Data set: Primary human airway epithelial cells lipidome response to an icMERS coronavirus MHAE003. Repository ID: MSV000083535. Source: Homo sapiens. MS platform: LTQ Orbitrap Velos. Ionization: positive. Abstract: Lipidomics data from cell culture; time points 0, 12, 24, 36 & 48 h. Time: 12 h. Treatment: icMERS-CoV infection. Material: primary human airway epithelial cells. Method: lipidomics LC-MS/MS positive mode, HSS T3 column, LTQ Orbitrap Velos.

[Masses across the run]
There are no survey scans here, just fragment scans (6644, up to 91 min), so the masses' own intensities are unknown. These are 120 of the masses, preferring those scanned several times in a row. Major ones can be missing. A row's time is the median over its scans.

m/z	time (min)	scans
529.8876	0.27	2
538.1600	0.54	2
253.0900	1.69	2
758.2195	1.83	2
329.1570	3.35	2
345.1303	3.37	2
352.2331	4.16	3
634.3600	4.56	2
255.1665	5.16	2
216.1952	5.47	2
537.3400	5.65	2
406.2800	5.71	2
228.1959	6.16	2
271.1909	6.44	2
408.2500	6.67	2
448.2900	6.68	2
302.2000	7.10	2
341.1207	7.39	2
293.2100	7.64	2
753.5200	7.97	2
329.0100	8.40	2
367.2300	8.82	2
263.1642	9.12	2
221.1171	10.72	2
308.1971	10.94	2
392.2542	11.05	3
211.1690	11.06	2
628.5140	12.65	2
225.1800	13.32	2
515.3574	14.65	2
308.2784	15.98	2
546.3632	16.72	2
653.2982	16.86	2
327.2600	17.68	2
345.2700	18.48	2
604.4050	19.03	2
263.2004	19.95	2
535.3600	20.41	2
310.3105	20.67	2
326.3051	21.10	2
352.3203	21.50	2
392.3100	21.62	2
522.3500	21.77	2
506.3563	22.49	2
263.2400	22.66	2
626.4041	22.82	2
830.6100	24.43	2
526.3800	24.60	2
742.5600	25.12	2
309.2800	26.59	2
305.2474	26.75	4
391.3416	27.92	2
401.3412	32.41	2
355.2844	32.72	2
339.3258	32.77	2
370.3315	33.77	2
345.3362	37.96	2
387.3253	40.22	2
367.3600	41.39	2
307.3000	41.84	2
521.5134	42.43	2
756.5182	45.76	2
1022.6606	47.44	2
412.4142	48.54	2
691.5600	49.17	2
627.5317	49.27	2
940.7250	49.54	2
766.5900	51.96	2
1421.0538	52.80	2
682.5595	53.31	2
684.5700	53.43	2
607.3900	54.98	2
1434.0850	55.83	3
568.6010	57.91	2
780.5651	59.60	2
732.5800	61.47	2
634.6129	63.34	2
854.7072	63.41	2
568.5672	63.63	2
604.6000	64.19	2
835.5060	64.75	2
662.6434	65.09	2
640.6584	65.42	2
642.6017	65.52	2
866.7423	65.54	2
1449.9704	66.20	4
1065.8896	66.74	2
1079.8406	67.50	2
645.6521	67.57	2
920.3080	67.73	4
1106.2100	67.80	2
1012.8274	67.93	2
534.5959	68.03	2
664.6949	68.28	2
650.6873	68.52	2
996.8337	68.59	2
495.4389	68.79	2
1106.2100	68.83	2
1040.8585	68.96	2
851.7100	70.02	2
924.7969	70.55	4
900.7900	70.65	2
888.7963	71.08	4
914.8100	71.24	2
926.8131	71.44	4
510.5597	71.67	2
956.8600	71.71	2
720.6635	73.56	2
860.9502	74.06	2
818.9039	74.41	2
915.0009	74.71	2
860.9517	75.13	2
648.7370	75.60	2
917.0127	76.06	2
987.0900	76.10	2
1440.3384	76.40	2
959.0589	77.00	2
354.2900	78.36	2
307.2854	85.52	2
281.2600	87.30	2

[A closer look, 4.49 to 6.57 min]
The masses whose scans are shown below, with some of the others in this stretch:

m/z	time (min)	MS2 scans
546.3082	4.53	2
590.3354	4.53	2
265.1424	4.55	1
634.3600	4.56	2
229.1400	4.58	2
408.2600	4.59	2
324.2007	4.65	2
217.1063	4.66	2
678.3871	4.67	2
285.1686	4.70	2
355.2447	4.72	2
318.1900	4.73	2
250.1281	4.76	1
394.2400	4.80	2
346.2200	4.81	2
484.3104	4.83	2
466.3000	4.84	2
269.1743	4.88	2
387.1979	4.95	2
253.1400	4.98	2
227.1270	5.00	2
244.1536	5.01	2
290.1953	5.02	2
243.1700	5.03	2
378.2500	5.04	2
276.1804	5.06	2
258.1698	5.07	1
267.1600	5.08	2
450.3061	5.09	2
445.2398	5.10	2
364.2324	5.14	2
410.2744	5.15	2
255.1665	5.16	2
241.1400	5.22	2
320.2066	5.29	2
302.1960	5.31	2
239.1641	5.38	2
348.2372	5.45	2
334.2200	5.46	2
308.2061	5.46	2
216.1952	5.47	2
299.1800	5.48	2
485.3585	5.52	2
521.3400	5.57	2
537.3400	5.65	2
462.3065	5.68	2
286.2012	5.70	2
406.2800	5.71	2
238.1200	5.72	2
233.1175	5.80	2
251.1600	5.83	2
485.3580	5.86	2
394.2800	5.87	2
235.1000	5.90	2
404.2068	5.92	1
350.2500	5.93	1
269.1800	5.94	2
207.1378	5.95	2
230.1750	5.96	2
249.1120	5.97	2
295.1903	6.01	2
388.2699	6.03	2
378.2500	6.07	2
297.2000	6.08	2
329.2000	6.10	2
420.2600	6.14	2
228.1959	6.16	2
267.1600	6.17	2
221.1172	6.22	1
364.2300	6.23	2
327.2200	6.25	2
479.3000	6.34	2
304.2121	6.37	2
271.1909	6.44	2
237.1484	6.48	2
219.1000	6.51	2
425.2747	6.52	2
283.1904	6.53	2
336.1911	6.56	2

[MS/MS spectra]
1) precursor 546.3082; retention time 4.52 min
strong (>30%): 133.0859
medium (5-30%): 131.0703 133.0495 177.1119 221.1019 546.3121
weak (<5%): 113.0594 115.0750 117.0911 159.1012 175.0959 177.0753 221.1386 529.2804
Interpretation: C23H48NO13+; most likely C23H44O13 as [M+NH4]+. No structure assigned.
Candidates for C23H44O13 [M+NH4]+, with the chance of each: C=COCCOCCOCCOCCOCCOCCOCCOCCOCCOCCOC(=O)O (in silico), p=0.09; O=CCOCCOCCOCCOCCOCCOCCOCCOCCOCCOCCC(=O)O, p=0.04; CC(=O)OCCOCCOCCOCCOCCOCCOCCOCCOCCOCCC(=O)O, p=0.03; C=COC(=O)OCCOCCOCCOCCOCCOCCOCCOCCOCCOCCO (in silico), p=0.03; not listed, p=0.81
Annotated peaks: m/z 117.0911 C6H13O2+; m/z 131.0703 C6H11O3+; m/z 133.0495 C5H9O4+; m/z 133.0859 C6H13O3+; m/z 175.0959 C8H15O4+; m/z 177.1119 C8H17O4+; m/z 221.1019 C9H17O6+; m/z 546.3121 precursor

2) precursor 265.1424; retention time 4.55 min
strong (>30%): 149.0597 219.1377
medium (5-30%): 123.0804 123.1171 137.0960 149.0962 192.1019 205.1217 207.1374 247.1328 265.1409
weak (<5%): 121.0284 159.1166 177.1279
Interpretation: Ion formula C15H21O4+; adduct and structure open.
Annotated peaks: m/z 121.0284 C7H5O2+; m/z 123.0804 C8H11O+; m/z 123.1171 C9H15+; m/z 137.0960 C9H13O+; m/z 149.0597 C9H9O2+; m/z 149.0962 C10H13O+; m/z 177.1279 C12H17O+; m/z 205.1217 C13H17O2+; m/z 207.1374 C13H19O2+; m/z 219.1377 C14H19O2+; m/z 247.1328 C15H19O3+; m/z 265.1409 precursor

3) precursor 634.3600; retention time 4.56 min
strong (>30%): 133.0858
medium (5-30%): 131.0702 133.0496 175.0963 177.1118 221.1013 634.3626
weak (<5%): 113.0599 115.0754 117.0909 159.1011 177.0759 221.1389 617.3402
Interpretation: C27H56NO15+; most likely C27H52O15 as [M+NH4]+. No structure assigned.
Candidates for C27H52O15 [M+NH4]+, with the chance of each: C=COCCOCCOCCOCCOCCOCCOCCOCCOCCOCCOCCOCCOC(=O)O (in silico), p=0.09; CC(=O)OCCOCCOCCOCCOCCOCCOCCOCCOCCOCCOCCOCCC(=O)O, p=0.03; C=COC(=O)OCCOCCOCCOCCOCCOCCOCCOCCOCCOCCOCCOCCO (in silico), p=0.03; not listed, p=0.85
Annotated peaks: m/z 131.0702 C6H11O3+; m/z 133.0496 C5H9O4+; m/z 133.0858 C6H13O3+; m/z 175.0963 C8H15O4+; m/z 177.1118 C8H17O4+; m/z 221.1013 C9H17O6+; m/z 634.3626 precursor

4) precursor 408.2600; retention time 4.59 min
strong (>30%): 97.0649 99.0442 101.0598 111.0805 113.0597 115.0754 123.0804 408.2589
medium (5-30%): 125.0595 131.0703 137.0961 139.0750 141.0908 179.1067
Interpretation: C19H38NO8+; most likely C19H34O8 as [M+NH4]+. No structure assigned.
Annotated peaks: m/z 97.0649 C6H9O+; m/z 99.0442 C5H7O2+; m/z 101.0598 C5H9O2+; m/z 111.0805 C7H11O+; m/z 113.0597 C6H9O2+; m/z 115.0754 C6H11O2+; m/z 123.0804 C8H11O+; m/z 125.0595 C7H9O2+; m/z 131.0703 C6H11O3+; m/z 137.0961 C9H13O+; m/z 139.0750 C8H11O2+; m/z 141.0908 C8H13O2+; m/z 179.1067 C11H15O2+; m/z 408.2589 precursor

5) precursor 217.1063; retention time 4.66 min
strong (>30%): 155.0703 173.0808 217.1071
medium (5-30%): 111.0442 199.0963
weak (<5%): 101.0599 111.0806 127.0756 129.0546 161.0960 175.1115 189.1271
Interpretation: Ion formula probably C10H17O5+. This spectrum alone may not be enough to confirm it.
Candidates, with the chance of each: Lactone G (AA-DEG), O=C1CCCCC(=O)OCCOCCO1 as [M+H]+, p=0.27; bis(2-hydroxyethyl) hexanedioate, O=C(CCCCC(=O)OCCO)OCCO as [M+H-H2O]+, p=0.11; not listed, p=0.62
Annotated peaks: m/z 101.0599 C5H9O2+; m/z 111.0442 C6H7O2+; m/z 129.0546 C6H9O3+; m/z 155.0703 C8H11O3+; m/z 173.0808 C8H13O4+; m/z 199.0963 C10H15O4+; m/z 217.1071 precursor

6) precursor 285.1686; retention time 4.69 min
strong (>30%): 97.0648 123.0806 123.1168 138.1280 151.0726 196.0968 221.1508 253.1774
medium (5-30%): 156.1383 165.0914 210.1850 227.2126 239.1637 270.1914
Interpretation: Ion formula probably C15H25O5+.

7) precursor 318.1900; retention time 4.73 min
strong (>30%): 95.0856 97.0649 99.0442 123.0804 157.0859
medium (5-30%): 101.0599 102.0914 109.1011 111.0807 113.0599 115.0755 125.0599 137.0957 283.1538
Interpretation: C15H28NO6+; most likely C15H24O6 as [M+NH4]+. No structure assigned.
Candidates for C15H24O6 [M+NH4]+, with the chance of each: CC=COC1C(C2COC(C)(C)O2)OC2OC(C)(C)OC21, p=0.10; not listed, p=0.90
Annotated peaks: m/z 95.0856 C7H11+; m/z 97.0649 C6H9O+; m/z 99.0442 C5H7O2+; m/z 101.0599 C5H9O2+; m/z 109.1011 C8H13+; m/z 111.0807 C7H11O+; m/z 113.0599 C6H9O2+; m/z 115.0755 C6H11O2+; m/z 123.0804 C8H11O+; m/z 125.0599 C7H9O2+; m/z 137.0957 C9H13O+; m/z 157.0859 C8H13O3+; m/z 283.1538 C15H23O5+

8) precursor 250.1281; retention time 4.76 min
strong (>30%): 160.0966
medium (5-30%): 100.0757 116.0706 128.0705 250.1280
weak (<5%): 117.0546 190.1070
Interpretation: C10H20NO6+; most likely C10H19NO6 as [M+H]+. No structure assigned.
Annotated peaks: m/z 100.0757 C5H10NO+; m/z 116.0706 C5H10NO2+; m/z 117.0546 C5H9O3+; m/z 128.0705 C6H10NO2+; m/z 160.0966 C7H14NO3+; m/z 250.1280 precursor

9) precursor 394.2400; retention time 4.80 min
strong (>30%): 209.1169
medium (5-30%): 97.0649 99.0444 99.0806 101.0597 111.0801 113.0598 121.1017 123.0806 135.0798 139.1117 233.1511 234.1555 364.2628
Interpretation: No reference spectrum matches. Tentative formulas, best first: C22H36NO3S+ 0.51. If right, neutral C22H35NO3S, [M+H]+. Under C22H36NO3S+: fragments: 209.1169 C12H17O3+, 139.1117 C9H15O+, 135.0798 C9H11O+, 123.0806 C8H11O+, 121.1017 C9H13+, 113.0598 C6H9O2+, 111.0801 C7H11O+, 101.0597 C5H9O2+, 99.0806 C6H11O+, 99.0444 C5H7O2+, 97.0649 C6H9O+.

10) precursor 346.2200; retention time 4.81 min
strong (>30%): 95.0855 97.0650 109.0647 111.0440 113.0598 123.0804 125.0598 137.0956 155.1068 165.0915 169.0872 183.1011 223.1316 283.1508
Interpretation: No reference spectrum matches. Tentative formulas, best first: C17H32NO6+ 0.12. Small ions: 97.0650 C6H9O+, 95.0855 C7H11+.

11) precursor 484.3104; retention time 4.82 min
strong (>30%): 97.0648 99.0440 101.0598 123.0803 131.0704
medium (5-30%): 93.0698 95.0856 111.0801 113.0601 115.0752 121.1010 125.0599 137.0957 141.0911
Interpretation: C22H46NO10+; most likely C22H42O10 as [M+NH4]+. No structure assigned.
Annotated peaks: m/z 93.0698 C7H9+; m/z 95.0856 C7H11+; m/z 97.0648 C6H9O+; m/z 99.0440 C5H7O2+; m/z 101.0598 C5H9O2+; m/z 111.0801 C7H11O+; m/z 113.0601 C6H9O2+; m/z 115.0752 C6H11O2+; m/z 121.1010 C9H13+; m/z 123.0803 C8H11O+; m/z 125.0599 C7H9O2+; m/z 131.0704 C6H11O3+; m/z 137.0957 C9H13O+; m/z 141.0911 C8H13O2+

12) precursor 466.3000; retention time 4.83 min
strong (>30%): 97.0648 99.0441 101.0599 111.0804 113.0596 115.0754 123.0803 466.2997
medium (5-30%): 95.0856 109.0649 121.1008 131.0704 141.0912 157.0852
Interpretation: C22H44NO9+; most likely C22H40O9 as [M+NH4]+. No structure assigned.
Annotated peaks: m/z 95.0856 C7H11+; m/z 97.0648 C6H9O+; m/z 99.0441 C5H7O2+; m/z 101.0599 C5H9O2+; m/z 109.0649 C7H9O+; m/z 111.0804 C7H11O+; m/z 113.0596 C6H9O2+; m/z 115.0754 C6H11O2+; m/z 121.1008 C9H13+; m/z 123.0803 C8H11O+; m/z 131.0704 C6H11O3+; m/z 141.0912 C8H13O2+; m/z 157.0852 C8H13O3+; m/z 466.2997 precursor

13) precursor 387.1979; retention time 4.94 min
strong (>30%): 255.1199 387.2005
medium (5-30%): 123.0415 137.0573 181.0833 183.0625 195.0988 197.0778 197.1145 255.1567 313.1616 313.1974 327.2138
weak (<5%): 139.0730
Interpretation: C17H32NaO8+; most likely C17H32O8 as [M+Na]+. No structure assigned.
Annotated peaks: m/z 123.0415 C5H8NaO2+; m/z 137.0573 C6H10NaO2+; m/z 139.0730 C6H12NaO2+; m/z 181.0833 C8H14NaO3+; m/z 183.0625 C7H12NaO4+; m/z 195.0988 C9H16NaO3+; m/z 197.0778 C8H14NaO4+; m/z 197.1145 C9H18NaO3+; m/z 255.1199 C11H20NaO5+; m/z 255.1567 C12H24NaO4+; m/z 313.1616 C14H26NaO6+; m/z 313.1974 C15H30NaO5+; m/z 387.2005 precursor

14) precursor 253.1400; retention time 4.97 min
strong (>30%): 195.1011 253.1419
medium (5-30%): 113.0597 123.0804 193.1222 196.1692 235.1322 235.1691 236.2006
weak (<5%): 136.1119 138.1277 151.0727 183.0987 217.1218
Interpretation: Ion formula probably C12H22NaO4+. This scan alone may not settle the call.

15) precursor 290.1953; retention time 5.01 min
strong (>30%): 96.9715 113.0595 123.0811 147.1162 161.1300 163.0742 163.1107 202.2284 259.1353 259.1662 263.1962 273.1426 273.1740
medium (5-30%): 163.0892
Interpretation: Ion formula probably C14H28NO5+. Some main peaks are unassigned, so the spectrum may be mixed.

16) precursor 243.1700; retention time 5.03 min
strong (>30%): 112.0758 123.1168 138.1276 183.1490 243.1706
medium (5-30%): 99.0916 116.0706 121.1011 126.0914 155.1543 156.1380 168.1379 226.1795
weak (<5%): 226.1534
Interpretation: C12H23N2O3+; most likely C12H22N2O3 as [M+H]+. No structure assigned.
Annotated peaks: m/z 99.0916 C5H11N2+; m/z 112.0758 C6H10NO+; m/z 116.0706 C5H10NO2+; m/z 121.1011 C9H13+; m/z 123.1168 C9H15+; m/z 126.0914 C7H12NO+; m/z 138.1276 C9H16N+; m/z 155.1543 C9H19N2+; m/z 156.1380 C9H18NO+; m/z 168.1379 C10H18NO+; m/z 183.1490 C10H19N2O+; m/z 243.1706 precursor

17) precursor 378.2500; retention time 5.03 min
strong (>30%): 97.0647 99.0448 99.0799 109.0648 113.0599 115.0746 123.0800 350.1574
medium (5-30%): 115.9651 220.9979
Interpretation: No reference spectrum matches. Tentative formulas, best first: C18H36NO7+ 0.12. Small ions: 113.0599 C6H9O2+, 99.0448 C5H7O2+.

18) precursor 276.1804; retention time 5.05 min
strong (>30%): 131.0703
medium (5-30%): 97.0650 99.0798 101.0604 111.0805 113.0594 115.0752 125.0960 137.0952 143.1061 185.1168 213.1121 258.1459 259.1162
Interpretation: Ion formula probably C13H26NO5+. Another ion of the same compound would help confirm this.
Annotated peaks: m/z 97.0650 C6H9O+; m/z 99.0798 C6H11O+; m/z 101.0604 C5H9O2+; m/z 111.0805 C7H11O+; m/z 113.0594 C6H9O2+; m/z 115.0752 C6H11O2+; m/z 125.0960 C8H13O+; m/z 131.0703 C6H11O3+; m/z 137.0952 C9H13O+; m/z 143.1061 C8H15O2+; m/z 185.1168 C10H17O3+; m/z 213.1121 C11H17O4+

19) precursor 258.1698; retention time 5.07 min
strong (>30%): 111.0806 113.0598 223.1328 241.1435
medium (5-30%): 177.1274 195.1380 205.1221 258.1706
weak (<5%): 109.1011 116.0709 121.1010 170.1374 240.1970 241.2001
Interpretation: Ion formula C13H24NO4+; adduct and structure open. Likely class: Lactones.
Annotated peaks: m/z 111.0806 C7H11O+; m/z 113.0598 C6H9O2+; m/z 177.1274 C12H17O+; m/z 195.1380 C12H19O2+; m/z 205.1221 C13H17O2+; m/z 223.1328 C13H19O3+; m/z 241.1435 C13H21O4+; m/z 258.1706 precursor

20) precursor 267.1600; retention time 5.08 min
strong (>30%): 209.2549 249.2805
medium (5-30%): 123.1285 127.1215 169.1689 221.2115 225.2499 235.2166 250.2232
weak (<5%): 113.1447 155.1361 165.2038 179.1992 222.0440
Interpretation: Ion formula C15H23O4+; adduct and structure open. This scan alone may not settle the call. Some main peaks are unassigned, so the spectrum may be mixed.

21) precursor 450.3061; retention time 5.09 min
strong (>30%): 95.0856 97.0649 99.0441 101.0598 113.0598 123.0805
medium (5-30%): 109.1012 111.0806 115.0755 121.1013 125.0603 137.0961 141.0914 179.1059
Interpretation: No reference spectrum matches. Tentative formulas, best first: C22H44NO8+ 0.61. Under C22H44NO8+: assigned product ions: 179.1059 C11H15O2+, 141.0914 C8H13O2+, 137.0961 C9H13O+, 125.0603 C7H9O2+, 123.0805 C8H11O+, 121.1013 C9H13+, 115.0755 C6H11O2+, 113.0598 C6H9O2+, 111.0806 C7H11O+, 109.1012 C8H13+, 101.0598 C5H9O2+, 99.0441 C5H7O2+, 97.0649 C6H9O+, 95.0856 C7H11+.

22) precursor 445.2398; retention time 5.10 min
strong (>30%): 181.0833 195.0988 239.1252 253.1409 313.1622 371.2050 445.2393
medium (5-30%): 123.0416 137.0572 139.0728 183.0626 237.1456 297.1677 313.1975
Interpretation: Ion formula probably C20H38NaO9+.
Annotated peaks: m/z 123.0416 C5H8NaO2+; m/z 137.0572 C6H10NaO2+; m/z 139.0728 C6H12NaO2+; m/z 181.0833 C8H14NaO3+; m/z 183.0626 C7H12NaO4+; m/z 195.0988 C9H16NaO3+; m/z 237.1456 C12H22NaO3+; m/z 239.1252 C11H20NaO4+; m/z 253.1409 C12H22NaO4+; m/z 297.1677 C14H26NaO5+; m/z 313.1622 C14H26NaO6+; m/z 313.1975 C15H30NaO5+; m/z 445.2393 precursor

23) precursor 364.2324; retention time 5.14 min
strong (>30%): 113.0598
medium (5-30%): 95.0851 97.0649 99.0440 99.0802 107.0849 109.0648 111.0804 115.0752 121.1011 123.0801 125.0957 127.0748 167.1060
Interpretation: C17H34NO7+; most likely C17H30O7 as [M+NH4]+. No structure assigned.
Annotated peaks: m/z 95.0851 C7H11+; m/z 97.0649 C6H9O+; m/z 99.0440 C5H7O2+; m/z 99.0802 C6H11O+; m/z 107.0849 C8H11+; m/z 109.0648 C7H9O+; m/z 111.0804 C7H11O+; m/z 113.0598 C6H9O2+; m/z 115.0752 C6H11O2+; m/z 121.1011 C9H13+; m/z 123.0801 C8H11O+; m/z 125.0957 C8H13O+; m/z 127.0748 C7H11O2+; m/z 167.1060 C10H15O2+

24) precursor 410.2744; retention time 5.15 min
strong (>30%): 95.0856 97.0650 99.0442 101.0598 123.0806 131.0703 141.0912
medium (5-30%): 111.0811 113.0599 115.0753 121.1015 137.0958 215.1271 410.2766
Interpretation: C19H40NO8+; most likely C19H36O8 as [M+NH4]+. No structure assigned.
Annotated peaks: m/z 95.0856 C7H11+; m/z 97.0650 C6H9O+; m/z 99.0442 C5H7O2+; m/z 101.0598 C5H9O2+; m/z 111.0811 C7H11O+; m/z 113.0599 C6H9O2+; m/z 115.0753 C6H11O2+; m/z 121.1015 C9H13+; m/z 123.0806 C8H11O+; m/z 131.0703 C6H11O3+; m/z 137.0958 C9H13O+; m/z 141.0912 C8H13O2+; m/z 215.1271 C11H19O4+; m/z 410.2766 precursor

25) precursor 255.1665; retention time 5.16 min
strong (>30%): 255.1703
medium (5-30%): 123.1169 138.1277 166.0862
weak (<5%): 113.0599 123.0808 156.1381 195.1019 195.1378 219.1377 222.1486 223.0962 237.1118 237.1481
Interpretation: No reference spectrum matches. No confident formula.

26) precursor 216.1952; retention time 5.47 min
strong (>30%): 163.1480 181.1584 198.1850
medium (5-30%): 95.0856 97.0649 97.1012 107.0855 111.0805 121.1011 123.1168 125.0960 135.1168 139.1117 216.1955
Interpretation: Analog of 3-hydroxylauric acid (CCCCCCCCCC(O)CC(=O)O); mass difference -0.9840, +HN -O. Ion C12H26NO2+, neutral C12H25NO2. Likely change: O replaced by NH (such as acid to amide). The formula is firmer than the structure.
Annotated peaks: m/z 95.0856 C7H11+; m/z 97.0649 C6H9O+; m/z 97.1012 C7H13+; m/z 107.0855 C8H11+; m/z 111.0805 C7H11O+; m/z 121.1011 C9H13+; m/z 123.1168 C9H15+; m/z 135.1168 C10H15+; m/z 139.1117 C9H15O+; m/z 163.1480 C12H19+; m/z 181.1584 C12H21O+; m/z 198.1850 C12H24NO+; m/z 216.1955 precursor

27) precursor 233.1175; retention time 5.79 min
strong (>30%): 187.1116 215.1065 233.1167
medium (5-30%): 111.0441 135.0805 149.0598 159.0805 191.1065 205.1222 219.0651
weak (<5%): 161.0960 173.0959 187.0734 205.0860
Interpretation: Ion formula C14H17O3+; adduct and structure open.
Annotated peaks: m/z 111.0441 C6H7O2+; m/z 135.0805 C9H11O+; m/z 149.0598 C9H9O2+; m/z 159.0805 C11H11O+; m/z 161.0960 C11H13O+; m/z 187.1116 C13H15O+; m/z 191.1065 C12H15O2+; m/z 205.0860 C12H13O3+; m/z 205.1222 C13H17O2+; m/z 215.1065 C14H15O2+; m/z 233.1167 precursor

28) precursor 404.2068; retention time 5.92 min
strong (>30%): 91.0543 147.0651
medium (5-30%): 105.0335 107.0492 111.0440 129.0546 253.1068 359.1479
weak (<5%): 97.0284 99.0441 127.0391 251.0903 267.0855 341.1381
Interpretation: Ion formula C22H30NO6+; adduct and structure open.
Annotated peaks: m/z 91.0543 C7H7+; m/z 105.0335 C7H5O+; m/z 107.0492 C7H7O+; m/z 111.0440 C6H7O2+; m/z 127.0391 C6H7O3+; m/z 129.0546 C6H9O3+; m/z 147.0651 C6H11O4+; m/z 253.1068 C13H17O5+; m/z 359.1479 C20H23O6+

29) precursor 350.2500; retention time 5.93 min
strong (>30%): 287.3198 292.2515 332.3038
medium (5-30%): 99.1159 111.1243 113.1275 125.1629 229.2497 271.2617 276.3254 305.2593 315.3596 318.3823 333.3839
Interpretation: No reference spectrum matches. No confident formula. Small ions: 99.1159 C7H15+.

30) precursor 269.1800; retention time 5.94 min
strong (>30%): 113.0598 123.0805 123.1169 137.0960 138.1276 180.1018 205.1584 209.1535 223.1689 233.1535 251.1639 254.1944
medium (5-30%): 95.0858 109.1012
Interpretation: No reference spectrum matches. No confident formula. Small ions: 138.1276 C9H16N+, 123.1169 C9H15+, 95.0858 C7H11+.

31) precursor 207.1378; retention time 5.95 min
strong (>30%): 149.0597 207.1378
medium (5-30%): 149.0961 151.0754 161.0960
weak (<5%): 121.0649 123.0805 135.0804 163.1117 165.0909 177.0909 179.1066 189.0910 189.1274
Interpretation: Ion formula C13H19O2+; adduct and structure open.
Annotated peaks: m/z 121.0649 C8H9O+; m/z 123.0805 C8H11O+; m/z 135.0804 C9H11O+; m/z 149.0597 C9H9O2+; m/z 149.0961 C10H13O+; m/z 151.0754 C9H11O2+; m/z 161.0960 C11H13O+; m/z 163.1117 C11H15O+; m/z 165.0909 C10H13O2+; m/z 177.0909 C11H13O2+; m/z 179.1066 C11H15O2+; m/z 189.1274 C13H17O+; m/z 207.1378 precursor

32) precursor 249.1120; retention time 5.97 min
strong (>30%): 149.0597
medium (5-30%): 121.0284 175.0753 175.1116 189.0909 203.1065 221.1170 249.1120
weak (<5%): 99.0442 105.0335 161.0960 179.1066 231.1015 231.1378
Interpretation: Ion formula C14H17O4+; adduct and structure open.
Annotated peaks: m/z 121.0284 C7H5O2+; m/z 149.0597 C9H9O2+; m/z 175.0753 C11H11O2+; m/z 175.1116 C12H15O+; m/z 189.0909 C12H13O2+; m/z 203.1065 C13H15O2+; m/z 221.1170 C13H17O3+; m/z 231.1015 C14H15O3+; m/z 249.1120 precursor

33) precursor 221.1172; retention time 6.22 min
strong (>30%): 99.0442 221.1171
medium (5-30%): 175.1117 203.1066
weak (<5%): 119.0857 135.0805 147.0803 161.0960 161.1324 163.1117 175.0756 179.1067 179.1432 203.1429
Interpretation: Ion formula C13H17O3+; adduct and structure open.
Annotated peaks: m/z 99.0442 C5H7O2+; m/z 147.0803 C10H11O+; m/z 163.1117 C11H15O+; m/z 175.1117 C12H15O+; m/z 203.1066 C13H15O2+; m/z 221.1171 precursor

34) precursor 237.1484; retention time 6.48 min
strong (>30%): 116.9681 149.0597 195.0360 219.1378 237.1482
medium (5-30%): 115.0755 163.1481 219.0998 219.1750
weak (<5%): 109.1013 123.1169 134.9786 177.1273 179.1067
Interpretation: C14H21O3+; most likely C14H20O3 as [M+H]+. No structure assigned.
Annotated peaks: m/z 109.1013 C8H13+; m/z 115.0755 C6H11O2+; m/z 149.0597 C9H9O2+; m/z 163.1481 C12H19+; m/z 179.1067 C11H15O2+; m/z 219.1378 C14H19O2+; m/z 237.1482 precursor

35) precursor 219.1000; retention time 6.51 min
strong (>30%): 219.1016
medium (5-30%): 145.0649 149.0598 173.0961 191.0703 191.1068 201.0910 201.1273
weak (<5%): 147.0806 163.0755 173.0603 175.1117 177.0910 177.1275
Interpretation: Ion formula C13H15O3+; adduct and structure open.
Annotated peaks: m/z 145.0649 C10H9O+; m/z 147.0806 C10H11O+; m/z 149.0598 C9H9O2+; m/z 163.0755 C10H11O2+; m/z 173.0603 C11H9O2+; m/z 173.0961 C12H13O+; m/z 175.1117 C12H15O+; m/z 177.0910 C11H13O2+; m/z 191.0703 C11H11O3+; m/z 191.1068 C12H15O2+; m/z 201.0910 C13H13O2+; m/z 219.1016 precursor

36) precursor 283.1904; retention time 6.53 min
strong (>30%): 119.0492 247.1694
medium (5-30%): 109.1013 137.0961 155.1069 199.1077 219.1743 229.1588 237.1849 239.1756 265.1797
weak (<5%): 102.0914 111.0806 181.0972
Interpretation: Ion formula C16H27O4+; adduct and structure open.
Annotated peaks: m/z 109.1013 C8H13+; m/z 111.0806 C7H11O+; m/z 119.0492 C8H7O+; m/z 137.0961 C9H13O+; m/z 155.1069 C9H15O2+; m/z 219.1743 C15H23O+; m/z 229.1588 C16H21O+; m/z 237.1849 C15H25O2+; m/z 247.1694 C16H23O2+; m/z 265.1797 C16H25O3+

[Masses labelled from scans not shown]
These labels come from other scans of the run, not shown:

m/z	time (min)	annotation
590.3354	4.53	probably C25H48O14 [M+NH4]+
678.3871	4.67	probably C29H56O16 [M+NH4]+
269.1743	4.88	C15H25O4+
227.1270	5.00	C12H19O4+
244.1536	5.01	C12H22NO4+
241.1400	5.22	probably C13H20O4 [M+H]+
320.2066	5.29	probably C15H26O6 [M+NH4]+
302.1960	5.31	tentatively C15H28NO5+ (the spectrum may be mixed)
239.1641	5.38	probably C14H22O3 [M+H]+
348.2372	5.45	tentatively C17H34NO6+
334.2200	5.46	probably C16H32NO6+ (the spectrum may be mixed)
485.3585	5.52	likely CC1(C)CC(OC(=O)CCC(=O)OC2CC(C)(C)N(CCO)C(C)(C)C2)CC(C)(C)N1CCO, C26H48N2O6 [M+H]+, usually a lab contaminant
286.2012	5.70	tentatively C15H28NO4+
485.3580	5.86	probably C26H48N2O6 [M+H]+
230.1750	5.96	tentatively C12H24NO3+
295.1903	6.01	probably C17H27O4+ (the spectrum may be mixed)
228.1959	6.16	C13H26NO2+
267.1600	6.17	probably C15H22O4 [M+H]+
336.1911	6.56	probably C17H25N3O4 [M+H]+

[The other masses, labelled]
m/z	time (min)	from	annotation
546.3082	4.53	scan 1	probably C23H44O13 [M+NH4]+
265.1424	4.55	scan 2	C15H21O4+
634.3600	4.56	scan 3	probably C27H52O15 [M+NH4]+
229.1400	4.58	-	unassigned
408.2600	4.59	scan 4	probably C19H34O8 [M+NH4]+
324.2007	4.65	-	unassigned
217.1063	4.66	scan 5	tentatively C10H17O5+
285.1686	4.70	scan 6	tentatively C15H25O5+
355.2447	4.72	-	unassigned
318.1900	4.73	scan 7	probably C15H24O6 [M+NH4]+
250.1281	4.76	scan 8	probably C10H19NO6 [M+H]+
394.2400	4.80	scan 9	unassigned
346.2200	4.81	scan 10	unassigned
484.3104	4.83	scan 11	probably C22H42O10 [M+NH4]+
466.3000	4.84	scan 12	probably C22H40O9 [M+NH4]+
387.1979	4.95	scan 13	probably C17H32O8 [M+Na]+
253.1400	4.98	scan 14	tentatively C12H22NaO4+
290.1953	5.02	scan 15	tentatively C14H28NO5+ (the spectrum may be mixed)
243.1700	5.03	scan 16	probably C12H22N2O3 [M+H]+
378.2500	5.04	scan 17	unassigned
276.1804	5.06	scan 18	tentatively C13H26NO5+
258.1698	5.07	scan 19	C13H24NO4+
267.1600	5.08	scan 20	probably C15H23O4+ (the spectrum may be mixed)
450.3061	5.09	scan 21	unassigned
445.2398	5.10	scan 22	tentatively C20H38NaO9+
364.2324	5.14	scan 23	probably C17H30O7 [M+NH4]+
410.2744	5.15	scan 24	probably C19H36O8 [M+NH4]+
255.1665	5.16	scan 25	unassigned
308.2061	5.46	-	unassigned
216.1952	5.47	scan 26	C12H26NO2+
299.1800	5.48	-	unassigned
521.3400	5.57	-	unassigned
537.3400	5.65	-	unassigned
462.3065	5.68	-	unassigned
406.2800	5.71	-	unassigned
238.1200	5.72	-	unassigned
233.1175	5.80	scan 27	C14H17O3+
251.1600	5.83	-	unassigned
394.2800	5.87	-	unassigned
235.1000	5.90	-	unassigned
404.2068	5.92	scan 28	C22H30NO6+
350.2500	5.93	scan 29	unassigned
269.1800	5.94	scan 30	unassigned
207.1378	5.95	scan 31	C13H19O2+
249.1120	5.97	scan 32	C14H17O4+
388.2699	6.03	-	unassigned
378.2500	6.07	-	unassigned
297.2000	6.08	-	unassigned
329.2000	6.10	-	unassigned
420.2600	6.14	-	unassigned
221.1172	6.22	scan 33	C13H17O3+
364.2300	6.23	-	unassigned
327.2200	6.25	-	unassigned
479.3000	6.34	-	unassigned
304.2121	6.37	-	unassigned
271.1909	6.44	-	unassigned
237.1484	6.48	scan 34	probably C14H20O3 [M+H]+
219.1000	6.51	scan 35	C13H15O3+
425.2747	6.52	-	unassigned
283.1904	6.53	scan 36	C16H27O4+